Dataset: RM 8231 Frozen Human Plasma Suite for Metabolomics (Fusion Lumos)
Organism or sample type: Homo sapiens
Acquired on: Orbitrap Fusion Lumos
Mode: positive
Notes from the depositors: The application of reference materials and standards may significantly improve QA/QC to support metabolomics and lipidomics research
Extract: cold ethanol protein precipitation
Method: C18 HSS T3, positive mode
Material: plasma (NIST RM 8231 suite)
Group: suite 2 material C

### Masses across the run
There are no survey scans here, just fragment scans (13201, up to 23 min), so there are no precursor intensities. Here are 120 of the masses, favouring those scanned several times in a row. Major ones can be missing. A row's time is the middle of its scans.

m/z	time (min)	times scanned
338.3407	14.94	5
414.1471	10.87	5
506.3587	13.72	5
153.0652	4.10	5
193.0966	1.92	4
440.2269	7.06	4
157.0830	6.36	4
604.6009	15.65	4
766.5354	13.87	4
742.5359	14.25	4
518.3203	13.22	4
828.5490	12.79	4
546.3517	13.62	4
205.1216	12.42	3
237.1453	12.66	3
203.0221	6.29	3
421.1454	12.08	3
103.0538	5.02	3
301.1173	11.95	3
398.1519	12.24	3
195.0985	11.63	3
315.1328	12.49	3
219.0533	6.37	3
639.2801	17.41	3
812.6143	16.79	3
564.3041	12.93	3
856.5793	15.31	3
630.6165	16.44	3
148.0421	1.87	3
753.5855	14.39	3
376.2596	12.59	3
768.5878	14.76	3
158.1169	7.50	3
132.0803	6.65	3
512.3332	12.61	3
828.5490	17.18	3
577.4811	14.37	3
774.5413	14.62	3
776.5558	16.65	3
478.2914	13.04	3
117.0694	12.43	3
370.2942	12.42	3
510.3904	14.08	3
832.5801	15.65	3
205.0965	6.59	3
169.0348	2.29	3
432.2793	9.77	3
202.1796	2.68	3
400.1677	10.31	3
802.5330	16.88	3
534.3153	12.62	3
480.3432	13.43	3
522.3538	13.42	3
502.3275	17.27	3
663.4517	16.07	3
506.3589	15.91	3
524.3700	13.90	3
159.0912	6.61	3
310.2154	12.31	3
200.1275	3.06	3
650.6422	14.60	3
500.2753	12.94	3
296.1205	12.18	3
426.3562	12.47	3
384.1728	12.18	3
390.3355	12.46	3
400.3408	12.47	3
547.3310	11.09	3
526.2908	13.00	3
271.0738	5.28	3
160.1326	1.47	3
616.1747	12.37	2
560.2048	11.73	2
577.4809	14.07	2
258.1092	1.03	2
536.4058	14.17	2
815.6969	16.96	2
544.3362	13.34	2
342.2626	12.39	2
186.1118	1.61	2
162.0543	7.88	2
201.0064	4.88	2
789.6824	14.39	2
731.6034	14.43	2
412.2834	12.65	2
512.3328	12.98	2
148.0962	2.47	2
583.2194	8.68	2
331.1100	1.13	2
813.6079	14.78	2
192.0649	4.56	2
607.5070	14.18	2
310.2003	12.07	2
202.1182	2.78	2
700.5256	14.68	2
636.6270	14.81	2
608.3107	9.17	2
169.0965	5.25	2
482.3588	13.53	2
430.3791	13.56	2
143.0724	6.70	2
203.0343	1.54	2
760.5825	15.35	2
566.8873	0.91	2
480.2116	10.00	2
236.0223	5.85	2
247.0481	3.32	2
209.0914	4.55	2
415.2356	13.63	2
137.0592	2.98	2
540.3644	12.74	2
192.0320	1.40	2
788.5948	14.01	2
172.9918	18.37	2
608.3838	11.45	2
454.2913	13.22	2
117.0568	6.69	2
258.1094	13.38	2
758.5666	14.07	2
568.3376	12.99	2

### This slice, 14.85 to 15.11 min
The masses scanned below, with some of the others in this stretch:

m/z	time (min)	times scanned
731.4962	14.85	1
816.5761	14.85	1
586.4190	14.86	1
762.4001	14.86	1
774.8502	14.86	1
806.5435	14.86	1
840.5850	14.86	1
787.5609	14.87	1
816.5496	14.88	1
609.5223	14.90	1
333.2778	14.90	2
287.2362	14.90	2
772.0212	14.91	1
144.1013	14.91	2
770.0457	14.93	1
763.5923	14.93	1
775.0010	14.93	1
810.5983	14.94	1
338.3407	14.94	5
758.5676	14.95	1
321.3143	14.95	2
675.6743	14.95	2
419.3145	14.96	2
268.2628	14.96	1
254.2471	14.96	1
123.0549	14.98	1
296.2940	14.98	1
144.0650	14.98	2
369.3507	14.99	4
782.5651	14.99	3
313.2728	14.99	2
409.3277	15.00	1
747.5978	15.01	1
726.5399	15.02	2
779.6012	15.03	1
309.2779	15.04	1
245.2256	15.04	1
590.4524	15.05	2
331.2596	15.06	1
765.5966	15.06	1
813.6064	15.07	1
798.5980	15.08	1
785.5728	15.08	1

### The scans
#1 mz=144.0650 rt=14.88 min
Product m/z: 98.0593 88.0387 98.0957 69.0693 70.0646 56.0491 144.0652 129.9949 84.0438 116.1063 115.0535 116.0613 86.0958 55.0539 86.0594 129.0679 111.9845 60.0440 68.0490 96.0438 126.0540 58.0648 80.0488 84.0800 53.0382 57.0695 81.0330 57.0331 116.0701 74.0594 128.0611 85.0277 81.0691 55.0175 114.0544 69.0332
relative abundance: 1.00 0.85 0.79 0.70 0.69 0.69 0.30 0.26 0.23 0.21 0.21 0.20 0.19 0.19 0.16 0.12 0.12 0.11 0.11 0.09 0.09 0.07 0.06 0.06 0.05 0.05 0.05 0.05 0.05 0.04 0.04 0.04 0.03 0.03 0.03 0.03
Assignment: The ion is C6H10NO3+. Confidence 0.98.
Annotated peaks: 53.0382 C4H5+; 55.0539 C4H7+; 56.0491 C3H6N+; 57.0331 C3H5O+; 57.0695 C4H9+; 58.0648 C3H8N+; 60.0440 C2H6NO+; 68.0490 C4H6N+; 69.0693 C5H9+; 70.0646 C4H8N+; 74.0594 C3H8NO+; 80.0488 C5H6N+; 81.0330 C5H5O+; 84.0438 C4H6NO+; 86.0594 C4H8NO+; 88.0387 C3H6NO2+; 96.0438 C5H6NO+; 98.0593 C5H8NO+; 116.0701 C5H10NO2+; 126.0540 C6H8NO2+; 144.0652 C6H10NO3+ precursor

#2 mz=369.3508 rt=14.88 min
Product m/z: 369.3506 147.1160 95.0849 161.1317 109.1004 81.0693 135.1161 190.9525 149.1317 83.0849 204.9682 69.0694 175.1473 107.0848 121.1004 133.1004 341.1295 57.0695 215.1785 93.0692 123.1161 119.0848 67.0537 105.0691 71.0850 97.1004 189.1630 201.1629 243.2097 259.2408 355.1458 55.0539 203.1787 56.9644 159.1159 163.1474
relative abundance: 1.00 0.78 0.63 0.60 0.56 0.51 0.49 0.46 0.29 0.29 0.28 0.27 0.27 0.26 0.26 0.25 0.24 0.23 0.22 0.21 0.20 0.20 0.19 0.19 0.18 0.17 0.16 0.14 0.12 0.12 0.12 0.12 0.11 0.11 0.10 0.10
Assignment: The ion is C27H45+. Confidence 1.00. Class: Steroids and steroid derivatives.
Annotated peaks: 55.0539 C4H7+; 57.0695 C4H9+; 67.0537 C5H7+; 69.0694 C5H9+; 71.0850 C5H11+; 81.0693 C6H9+; 83.0849 C6H11+; 93.0692 C7H9+; 95.0849 C7H11+; 97.1004 C7H13+; 105.0691 C8H9+; 107.0848 C8H11+; 109.1004 C8H13+; 119.0848 C9H11+; 121.1004 C9H13+; 123.1161 C9H15+; 133.1004 C10H13+; 135.1161 C10H15+; 147.1160 C11H15+; 149.1317 C11H17+; 159.1159 C12H15+; 161.1317 C12H17+; 163.1474 C12H19+; 175.1473 C13H19+; 189.1630 C14H21+; 201.1629 C15H21+; 203.1787 C15H23+; 215.1785 C16H23+; 243.2097 C18H27+; 259.2408 C19H31+; 369.3506 C27H45+ precursor

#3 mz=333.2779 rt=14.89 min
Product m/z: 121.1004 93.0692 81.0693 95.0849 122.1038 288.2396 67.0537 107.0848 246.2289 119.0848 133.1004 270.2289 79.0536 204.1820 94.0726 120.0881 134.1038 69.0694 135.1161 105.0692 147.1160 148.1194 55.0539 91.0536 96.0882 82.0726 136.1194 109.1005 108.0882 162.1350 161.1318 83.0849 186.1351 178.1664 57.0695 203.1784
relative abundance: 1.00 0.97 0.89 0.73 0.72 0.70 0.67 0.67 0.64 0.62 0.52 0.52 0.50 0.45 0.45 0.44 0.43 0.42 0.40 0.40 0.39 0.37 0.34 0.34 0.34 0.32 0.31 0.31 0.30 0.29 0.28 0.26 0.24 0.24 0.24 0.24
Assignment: The ion is C22H37O2+. Confidence 1.00.
Annotated peaks: 55.0539 C4H7+; 57.0695 C4H9+; 67.0537 C5H7+; 69.0694 C5H9+; 79.0536 C6H7+; 81.0693 C6H9+; 83.0849 C6H11+; 91.0536 C7H7+; 93.0692 C7H9+; 95.0849 C7H11+; 105.0692 C8H9+; 107.0848 C8H11+; 109.1005 C8H13+; 119.0848 C9H11+; 121.1004 C9H13+; 133.1004 C10H13+; 135.1161 C10H15+; 147.1160 C11H15+; 161.1318 C12H17+; 203.1784 C15H23+
Candidates for C22H36O2 [M+H]+, with the chance of each: Ganaxolone, CC(=O)C1CCC2C3CCC4CC(C)(O)CCC4(C)C3CCC12C: 0.10; none of these: 0.90

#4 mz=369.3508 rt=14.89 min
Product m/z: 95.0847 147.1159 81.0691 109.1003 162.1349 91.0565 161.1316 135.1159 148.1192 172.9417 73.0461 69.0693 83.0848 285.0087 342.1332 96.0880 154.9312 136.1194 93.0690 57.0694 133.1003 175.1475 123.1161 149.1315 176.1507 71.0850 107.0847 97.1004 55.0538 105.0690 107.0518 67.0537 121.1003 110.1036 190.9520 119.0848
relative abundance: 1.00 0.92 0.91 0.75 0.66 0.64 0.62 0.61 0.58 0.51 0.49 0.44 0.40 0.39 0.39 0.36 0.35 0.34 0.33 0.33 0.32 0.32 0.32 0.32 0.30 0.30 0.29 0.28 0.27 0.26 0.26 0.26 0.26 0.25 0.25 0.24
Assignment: The ion is C27H45+. Confidence 0.93.
Annotated peaks: 55.0538 C4H7+; 57.0694 C4H9+; 67.0537 C5H7+; 69.0693 C5H9+; 71.0850 C5H11+; 81.0691 C6H9+; 83.0848 C6H11+; 93.0690 C7H9+; 95.0847 C7H11+; 97.1004 C7H13+; 105.0690 C8H9+; 107.0847 C8H11+; 109.1003 C8H13+; 119.0848 C9H11+; 121.1003 C9H13+; 123.1161 C9H15+; 133.1003 C10H13+; 135.1159 C10H15+; 147.1159 C11H15+; 149.1315 C11H17+; 161.1316 C12H17+; 175.1475 C13H19+
Candidates for C27H46O [M+H-H2O]+, with the chance of each: Cholesterol, CC(C)CCCC(C)C1CCC2C3CC=C4CC(O)CCC4(C)C3CCC12C: 0.15; none of these: 0.85

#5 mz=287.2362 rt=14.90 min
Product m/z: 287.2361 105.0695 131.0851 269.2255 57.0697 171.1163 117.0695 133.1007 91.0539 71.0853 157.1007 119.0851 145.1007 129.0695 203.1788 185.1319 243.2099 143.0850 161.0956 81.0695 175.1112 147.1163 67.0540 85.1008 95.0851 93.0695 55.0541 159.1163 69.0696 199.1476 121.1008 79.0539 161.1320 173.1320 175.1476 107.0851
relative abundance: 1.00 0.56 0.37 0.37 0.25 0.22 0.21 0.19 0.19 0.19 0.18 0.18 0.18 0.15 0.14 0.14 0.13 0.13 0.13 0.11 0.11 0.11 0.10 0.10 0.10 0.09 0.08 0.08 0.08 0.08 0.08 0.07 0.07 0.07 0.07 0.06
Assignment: The ion is C20H31O+. Confidence 1.00.
Annotated peaks: 55.0541 C4H7+; 57.0697 C4H9+; 67.0540 C5H7+; 69.0696 C5H9+; 71.0853 C5H11+; 79.0539 C6H7+; 81.0695 C6H9+; 85.1008 C6H13+; 91.0539 C7H7+; 93.0695 C7H9+; 95.0851 C7H11+; 105.0695 C8H9+; 107.0851 C8H11+; 117.0695 C9H9+; 119.0851 C9H11+; 121.1008 C9H13+; 129.0695 C10H9+; 131.0851 C10H11+; 133.1007 C10H13+; 143.0850 C11H11+; 145.1007 C11H13+; 147.1163 C11H15+; 157.1007 C12H13+; 159.1163 C12H15+; 161.0956 C11H13O+; 161.1320 C12H17+; 171.1163 C13H15+; 173.1320 C13H17+; 175.1112 C12H15O+; 175.1476 C13H19+; 185.1319 C14H17+; 199.1476 C15H19+; 203.1788 C15H23+; 243.2099 C18H27+; 269.2255 C20H29+; 287.2361 C20H31O+ precursor

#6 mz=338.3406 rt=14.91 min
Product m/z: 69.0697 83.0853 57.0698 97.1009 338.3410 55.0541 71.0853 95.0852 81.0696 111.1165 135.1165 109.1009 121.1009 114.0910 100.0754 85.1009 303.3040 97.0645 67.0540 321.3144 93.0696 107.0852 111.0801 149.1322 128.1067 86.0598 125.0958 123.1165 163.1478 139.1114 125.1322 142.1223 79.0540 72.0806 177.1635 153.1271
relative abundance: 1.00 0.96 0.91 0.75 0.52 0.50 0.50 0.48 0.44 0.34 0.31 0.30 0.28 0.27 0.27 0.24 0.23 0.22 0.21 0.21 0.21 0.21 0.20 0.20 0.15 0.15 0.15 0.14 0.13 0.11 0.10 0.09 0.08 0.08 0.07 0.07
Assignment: The ion is C22H44NO+. Confidence 1.00. Class: Fatty Acyls. Possibly formed in the source.
Annotated peaks: 55.0541 C4H7+; 57.0698 C4H9+; 67.0540 C5H7+; 69.0697 C5H9+; 71.0853 C5H11+; 72.0806 C4H10N+; 79.0540 C6H7+; 81.0696 C6H9+; 83.0853 C6H11+; 85.1009 C6H13+; 86.0598 C4H8NO+; 93.0696 C7H9+; 95.0852 C7H11+; 97.0645 C6H9O+; 97.1009 C7H13+; 100.0754 C5H10NO+; 107.0852 C8H11+; 109.1009 C8H13+; 111.0801 C7H11O+; 111.1165 C8H15+; 114.0910 C6H12NO+; 121.1009 C9H13+; 123.1165 C9H15+; 125.0958 C8H13O+; 125.1322 C9H17+; 128.1067 C7H14NO+; 135.1165 C10H15+; 139.1114 C9H15O+; 142.1223 C8H16NO+; 149.1322 C11H17+; 153.1271 C10H17O+; 163.1478 C12H19+; 177.1635 C13H21+; 338.3410 C22H44NO+ precursor

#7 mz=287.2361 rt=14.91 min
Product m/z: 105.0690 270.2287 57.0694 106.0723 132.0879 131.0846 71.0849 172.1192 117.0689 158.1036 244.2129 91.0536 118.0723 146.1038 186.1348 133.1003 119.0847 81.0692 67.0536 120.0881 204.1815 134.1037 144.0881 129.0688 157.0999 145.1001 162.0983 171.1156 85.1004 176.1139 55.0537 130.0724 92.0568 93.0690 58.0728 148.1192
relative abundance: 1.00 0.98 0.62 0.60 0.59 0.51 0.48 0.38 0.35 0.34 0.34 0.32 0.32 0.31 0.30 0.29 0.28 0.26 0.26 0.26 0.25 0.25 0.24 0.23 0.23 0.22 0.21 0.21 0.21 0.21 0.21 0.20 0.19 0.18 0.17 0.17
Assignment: The ion is C20H31O+. Confidence 0.98.
Annotated peaks: 55.0537 C4H7+; 57.0694 C4H9+; 67.0536 C5H7+; 71.0849 C5H11+; 81.0692 C6H9+; 85.1004 C6H13+; 91.0536 C7H7+; 93.0690 C7H9+; 105.0690 C8H9+; 117.0689 C9H9+; 119.0847 C9H11+; 129.0688 C10H9+; 131.0846 C10H11+; 133.1003 C10H13+; 145.1001 C11H13+; 157.0999 C12H13+; 171.1156 C13H15+

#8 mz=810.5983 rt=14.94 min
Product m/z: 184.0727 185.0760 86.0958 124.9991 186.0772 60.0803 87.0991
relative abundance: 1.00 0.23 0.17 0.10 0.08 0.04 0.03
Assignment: [M+H]+ of PC 38:4, C46H84NO8P (rule-based lipid annotation).
Annotated peaks: 86.0958 C5H12N+; 124.9991 C2H6O4P+; 184.0727 C5H15NO4P+

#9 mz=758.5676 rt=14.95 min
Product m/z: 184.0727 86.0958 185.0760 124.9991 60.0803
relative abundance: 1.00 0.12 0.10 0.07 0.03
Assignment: [M+H]+ of PC 34:2, C42H80NO8P (rule-based lipid annotation). Sum composition; the individual chains are not resolved.
Annotated peaks: 86.0958 C5H12N+; 124.9991 C2H6O4P+; 184.0727 C5H15NO4P+

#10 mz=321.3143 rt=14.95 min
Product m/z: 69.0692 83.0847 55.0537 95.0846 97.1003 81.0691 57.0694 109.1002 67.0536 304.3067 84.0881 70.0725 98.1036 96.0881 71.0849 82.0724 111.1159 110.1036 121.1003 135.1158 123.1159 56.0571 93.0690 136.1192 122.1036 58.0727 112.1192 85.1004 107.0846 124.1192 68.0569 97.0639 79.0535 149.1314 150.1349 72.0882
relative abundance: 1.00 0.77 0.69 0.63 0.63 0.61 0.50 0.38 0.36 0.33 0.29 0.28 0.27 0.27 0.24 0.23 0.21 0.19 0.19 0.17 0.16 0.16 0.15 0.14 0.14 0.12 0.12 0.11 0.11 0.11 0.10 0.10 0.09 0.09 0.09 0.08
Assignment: The ion is C22H41O+. Confidence 1.00. Class: Fatty Acyls. Possibly formed in the source.
Annotated peaks: 55.0537 C4H7+; 57.0694 C4H9+; 67.0536 C5H7+; 69.0692 C5H9+; 71.0849 C5H11+; 79.0535 C6H7+; 81.0691 C6H9+; 83.0847 C6H11+; 85.1004 C6H13+; 93.0690 C7H9+; 95.0846 C7H11+; 97.0639 C6H9O+; 97.1003 C7H13+; 107.0846 C8H11+; 109.1002 C8H13+; 111.1159 C8H15+; 121.1003 C9H13+; 123.1159 C9H15+; 135.1158 C10H15+; 149.1314 C11H17+

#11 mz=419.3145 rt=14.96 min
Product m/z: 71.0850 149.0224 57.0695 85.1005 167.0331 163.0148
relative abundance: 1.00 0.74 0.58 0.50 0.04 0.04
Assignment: Level 4: C26H43O4+.
Annotated peaks: 57.0695 C4H9+; 71.0850 C5H11+; 85.1005 C6H13+; 149.0224 C8H5O3+; 167.0331 C8H7O4+

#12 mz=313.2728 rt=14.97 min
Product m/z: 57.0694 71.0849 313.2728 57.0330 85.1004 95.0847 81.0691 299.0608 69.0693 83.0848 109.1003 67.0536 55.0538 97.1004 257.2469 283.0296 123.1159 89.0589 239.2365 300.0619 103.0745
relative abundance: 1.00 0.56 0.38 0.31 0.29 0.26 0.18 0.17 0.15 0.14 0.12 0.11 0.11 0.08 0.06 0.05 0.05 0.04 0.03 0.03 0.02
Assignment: The ion is C19H37O3+. Confidence 1.00. Class: Glycerolipids.
Annotated peaks: 55.0538 C4H7+; 57.0330 C3H5O+; 57.0694 C4H9+; 67.0536 C5H7+; 69.0693 C5H9+; 71.0849 C5H11+; 81.0691 C6H9+; 83.0848 C6H11+; 85.1004 C6H13+; 95.0847 C7H11+; 97.1004 C7H13+; 109.1003 C8H13+; 123.1159 C9H15+; 313.2728 C19H37O3+ precursor

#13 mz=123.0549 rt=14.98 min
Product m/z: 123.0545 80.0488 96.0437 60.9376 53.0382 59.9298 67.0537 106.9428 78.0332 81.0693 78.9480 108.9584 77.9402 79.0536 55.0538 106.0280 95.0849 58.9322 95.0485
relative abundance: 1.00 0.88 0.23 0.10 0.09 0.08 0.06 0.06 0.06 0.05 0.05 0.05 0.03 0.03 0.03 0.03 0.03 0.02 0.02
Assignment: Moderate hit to Nicotinamide, NC(=O)c1cccnc1; C6H6N2O as [M+H]+. The formula is firmer than the structure. Class: Pyridines and derivatives.
Annotated peaks: 53.0382 C4H5+; 78.0332 C5H4N+; 80.0488 C5H6N+; 96.0437 C5H6NO+; 106.0280 C6H4NO+; 123.0545 C6H7N2O+ precursor

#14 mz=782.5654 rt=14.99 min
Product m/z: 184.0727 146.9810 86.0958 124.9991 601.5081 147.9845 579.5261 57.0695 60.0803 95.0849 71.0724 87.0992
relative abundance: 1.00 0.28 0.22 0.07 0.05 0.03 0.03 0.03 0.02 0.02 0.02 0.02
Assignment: The ion is C42H82NNaO8P+. Confidence 0.95.
Annotated peaks: 86.0958 C5H12N+; 146.9810 C2H5NaO4P+

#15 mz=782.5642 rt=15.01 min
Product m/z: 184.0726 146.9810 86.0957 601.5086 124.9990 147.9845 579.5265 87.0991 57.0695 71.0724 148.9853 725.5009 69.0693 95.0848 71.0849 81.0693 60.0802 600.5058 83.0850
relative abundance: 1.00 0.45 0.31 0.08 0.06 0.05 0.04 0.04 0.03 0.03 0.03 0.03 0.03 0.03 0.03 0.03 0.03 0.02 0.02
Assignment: The ion is C42H82NNaO8P+. Confidence 0.95. Class: Glycerophospholipids.
Annotated peaks: 86.0957 C5H12N+; 146.9810 C2H5NaO4P+; 579.5265 C35H72NaO4+

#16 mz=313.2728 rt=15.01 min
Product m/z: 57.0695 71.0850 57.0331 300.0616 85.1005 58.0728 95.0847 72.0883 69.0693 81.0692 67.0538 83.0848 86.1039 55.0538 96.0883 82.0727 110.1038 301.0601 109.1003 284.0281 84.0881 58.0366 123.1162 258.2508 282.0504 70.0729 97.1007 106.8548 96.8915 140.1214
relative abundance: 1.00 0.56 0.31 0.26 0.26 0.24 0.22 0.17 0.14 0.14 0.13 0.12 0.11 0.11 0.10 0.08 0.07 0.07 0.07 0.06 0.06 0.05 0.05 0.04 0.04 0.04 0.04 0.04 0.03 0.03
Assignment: Lipid MG 16:0 (C19H38O4, [M+H-H2O]+); chains and positions are not fixed. Confidence 0.90.
Annotated peaks: 55.0538 C4H7+; 57.0331 C3H5O+; 57.0695 C4H9+; 67.0538 C5H7+; 69.0693 C5H9+; 71.0850 C5H11+; 81.0692 C6H9+; 83.0848 C6H11+; 85.1005 C6H13+; 95.0847 C7H11+; 109.1003 C8H13+; 123.1162 C9H15+

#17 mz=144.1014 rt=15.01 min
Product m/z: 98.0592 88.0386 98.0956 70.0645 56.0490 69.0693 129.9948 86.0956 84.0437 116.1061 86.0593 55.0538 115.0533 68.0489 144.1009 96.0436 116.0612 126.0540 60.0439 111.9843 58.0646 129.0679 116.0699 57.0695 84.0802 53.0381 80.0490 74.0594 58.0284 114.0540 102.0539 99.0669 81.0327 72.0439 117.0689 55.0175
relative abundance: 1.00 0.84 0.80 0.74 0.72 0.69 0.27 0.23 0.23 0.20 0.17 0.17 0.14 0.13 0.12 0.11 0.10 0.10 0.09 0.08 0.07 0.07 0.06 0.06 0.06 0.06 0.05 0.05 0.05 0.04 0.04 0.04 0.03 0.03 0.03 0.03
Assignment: The ion is C7H14NO2+. Confidence 0.99.
Annotated peaks: 53.0381 C4H5+; 55.0538 C4H7+; 56.0490 C3H6N+; 57.0695 C4H9+; 58.0284 C2H4NO+; 58.0646 C3H8N+; 60.0439 C2H6NO+; 68.0489 C4H6N+; 69.0693 C5H9+; 70.0645 C4H8N+; 74.0594 C3H8NO+; 80.0490 C5H6N+; 84.0437 C4H6NO+; 84.0802 C5H10N+; 86.0593 C4H8NO+; 86.0956 C5H12N+; 88.0386 C3H6NO2+; 96.0436 C5H6NO+; 98.0592 C5H8NO+; 98.0956 C6H12N+; 116.0699 C5H10NO2+; 116.1061 C6H14NO+; 144.1009 C7H14NO2+ precursor

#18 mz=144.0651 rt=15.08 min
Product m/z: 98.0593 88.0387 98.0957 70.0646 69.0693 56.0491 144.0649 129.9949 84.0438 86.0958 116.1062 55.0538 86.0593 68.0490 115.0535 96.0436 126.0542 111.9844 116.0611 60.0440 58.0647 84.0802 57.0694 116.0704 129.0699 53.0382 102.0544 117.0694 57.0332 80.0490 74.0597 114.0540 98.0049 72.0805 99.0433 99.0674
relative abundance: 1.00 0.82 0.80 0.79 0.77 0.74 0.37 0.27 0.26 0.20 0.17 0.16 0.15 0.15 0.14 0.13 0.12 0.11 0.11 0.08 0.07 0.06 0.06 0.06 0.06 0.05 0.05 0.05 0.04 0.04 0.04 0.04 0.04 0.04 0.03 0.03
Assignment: The ion is C6H10NO3+. Confidence 0.98.
Annotated peaks: 53.0382 C4H5+; 55.0538 C4H7+; 56.0491 C3H6N+; 57.0332 C3H5O+; 57.0694 C4H9+; 58.0647 C3H8N+; 60.0440 C2H6NO+; 68.0490 C4H6N+; 69.0693 C5H9+; 70.0646 C4H8N+; 84.0438 C4H6NO+; 86.0593 C4H8NO+; 88.0387 C3H6NO2+; 96.0436 C5H6NO+; 98.0593 C5H8NO+; 102.0544 C4H8NO2+; 116.0704 C5H10NO2+; 126.0542 C6H8NO2+; 144.0649 C6H10NO3+ precursor

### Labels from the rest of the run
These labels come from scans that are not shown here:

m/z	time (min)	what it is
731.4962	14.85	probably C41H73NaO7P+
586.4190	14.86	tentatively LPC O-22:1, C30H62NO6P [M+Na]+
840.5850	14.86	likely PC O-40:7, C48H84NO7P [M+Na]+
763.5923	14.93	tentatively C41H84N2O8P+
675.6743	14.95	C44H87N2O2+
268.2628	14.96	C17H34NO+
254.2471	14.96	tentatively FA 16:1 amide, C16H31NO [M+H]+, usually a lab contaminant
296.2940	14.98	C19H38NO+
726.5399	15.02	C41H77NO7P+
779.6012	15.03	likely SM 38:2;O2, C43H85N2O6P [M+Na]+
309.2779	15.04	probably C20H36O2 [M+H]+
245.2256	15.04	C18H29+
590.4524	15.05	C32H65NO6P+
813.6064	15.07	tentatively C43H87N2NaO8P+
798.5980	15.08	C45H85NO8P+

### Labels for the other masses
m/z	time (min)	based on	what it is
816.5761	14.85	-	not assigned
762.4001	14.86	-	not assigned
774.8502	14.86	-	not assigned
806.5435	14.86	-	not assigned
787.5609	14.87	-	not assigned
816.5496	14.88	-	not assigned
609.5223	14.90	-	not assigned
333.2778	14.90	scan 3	C22H37O2+
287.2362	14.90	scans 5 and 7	C20H31O+
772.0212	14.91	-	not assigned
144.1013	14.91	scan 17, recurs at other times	C7H14NO2+ (perhaps background, or a peak's tail)
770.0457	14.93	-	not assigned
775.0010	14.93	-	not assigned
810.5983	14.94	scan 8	PC 38:4, C46H84NO8P [M+H]+
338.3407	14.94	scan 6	C22H44NO+
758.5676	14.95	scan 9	PC 34:2, C42H80NO8P [M+H]+
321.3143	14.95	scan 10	C22H41O+
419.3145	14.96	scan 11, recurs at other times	C26H43O4+ (perhaps background, or a peak's tail)
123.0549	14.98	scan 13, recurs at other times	tentatively Nicotinamide or an isomer, C6H6N2O [M+H]+ (perhaps background, or a peak's tail)
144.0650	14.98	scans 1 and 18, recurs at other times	C6H10NO3+ (perhaps background, or a peak's tail)
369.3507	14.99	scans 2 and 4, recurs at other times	C27H45+ (perhaps background, or a peak's tail)
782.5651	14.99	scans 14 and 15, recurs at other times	C42H82NNaO8P+ (perhaps background, or a peak's tail)
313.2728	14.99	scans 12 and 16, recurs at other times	MG 16:0, C19H38O4 [M+H-H2O]+ (perhaps background, or a peak's tail)
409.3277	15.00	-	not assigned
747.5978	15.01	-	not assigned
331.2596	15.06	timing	probably [M+Na]+ of the molecule that gives 309.2779 (C20H36O2)
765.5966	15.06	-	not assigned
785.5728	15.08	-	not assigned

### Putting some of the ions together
- At 15.04 min, 2 masses probably come from one molecule, C20H36O2: 309.2779 [M+H]+ and 331.2596 [M+Na]+.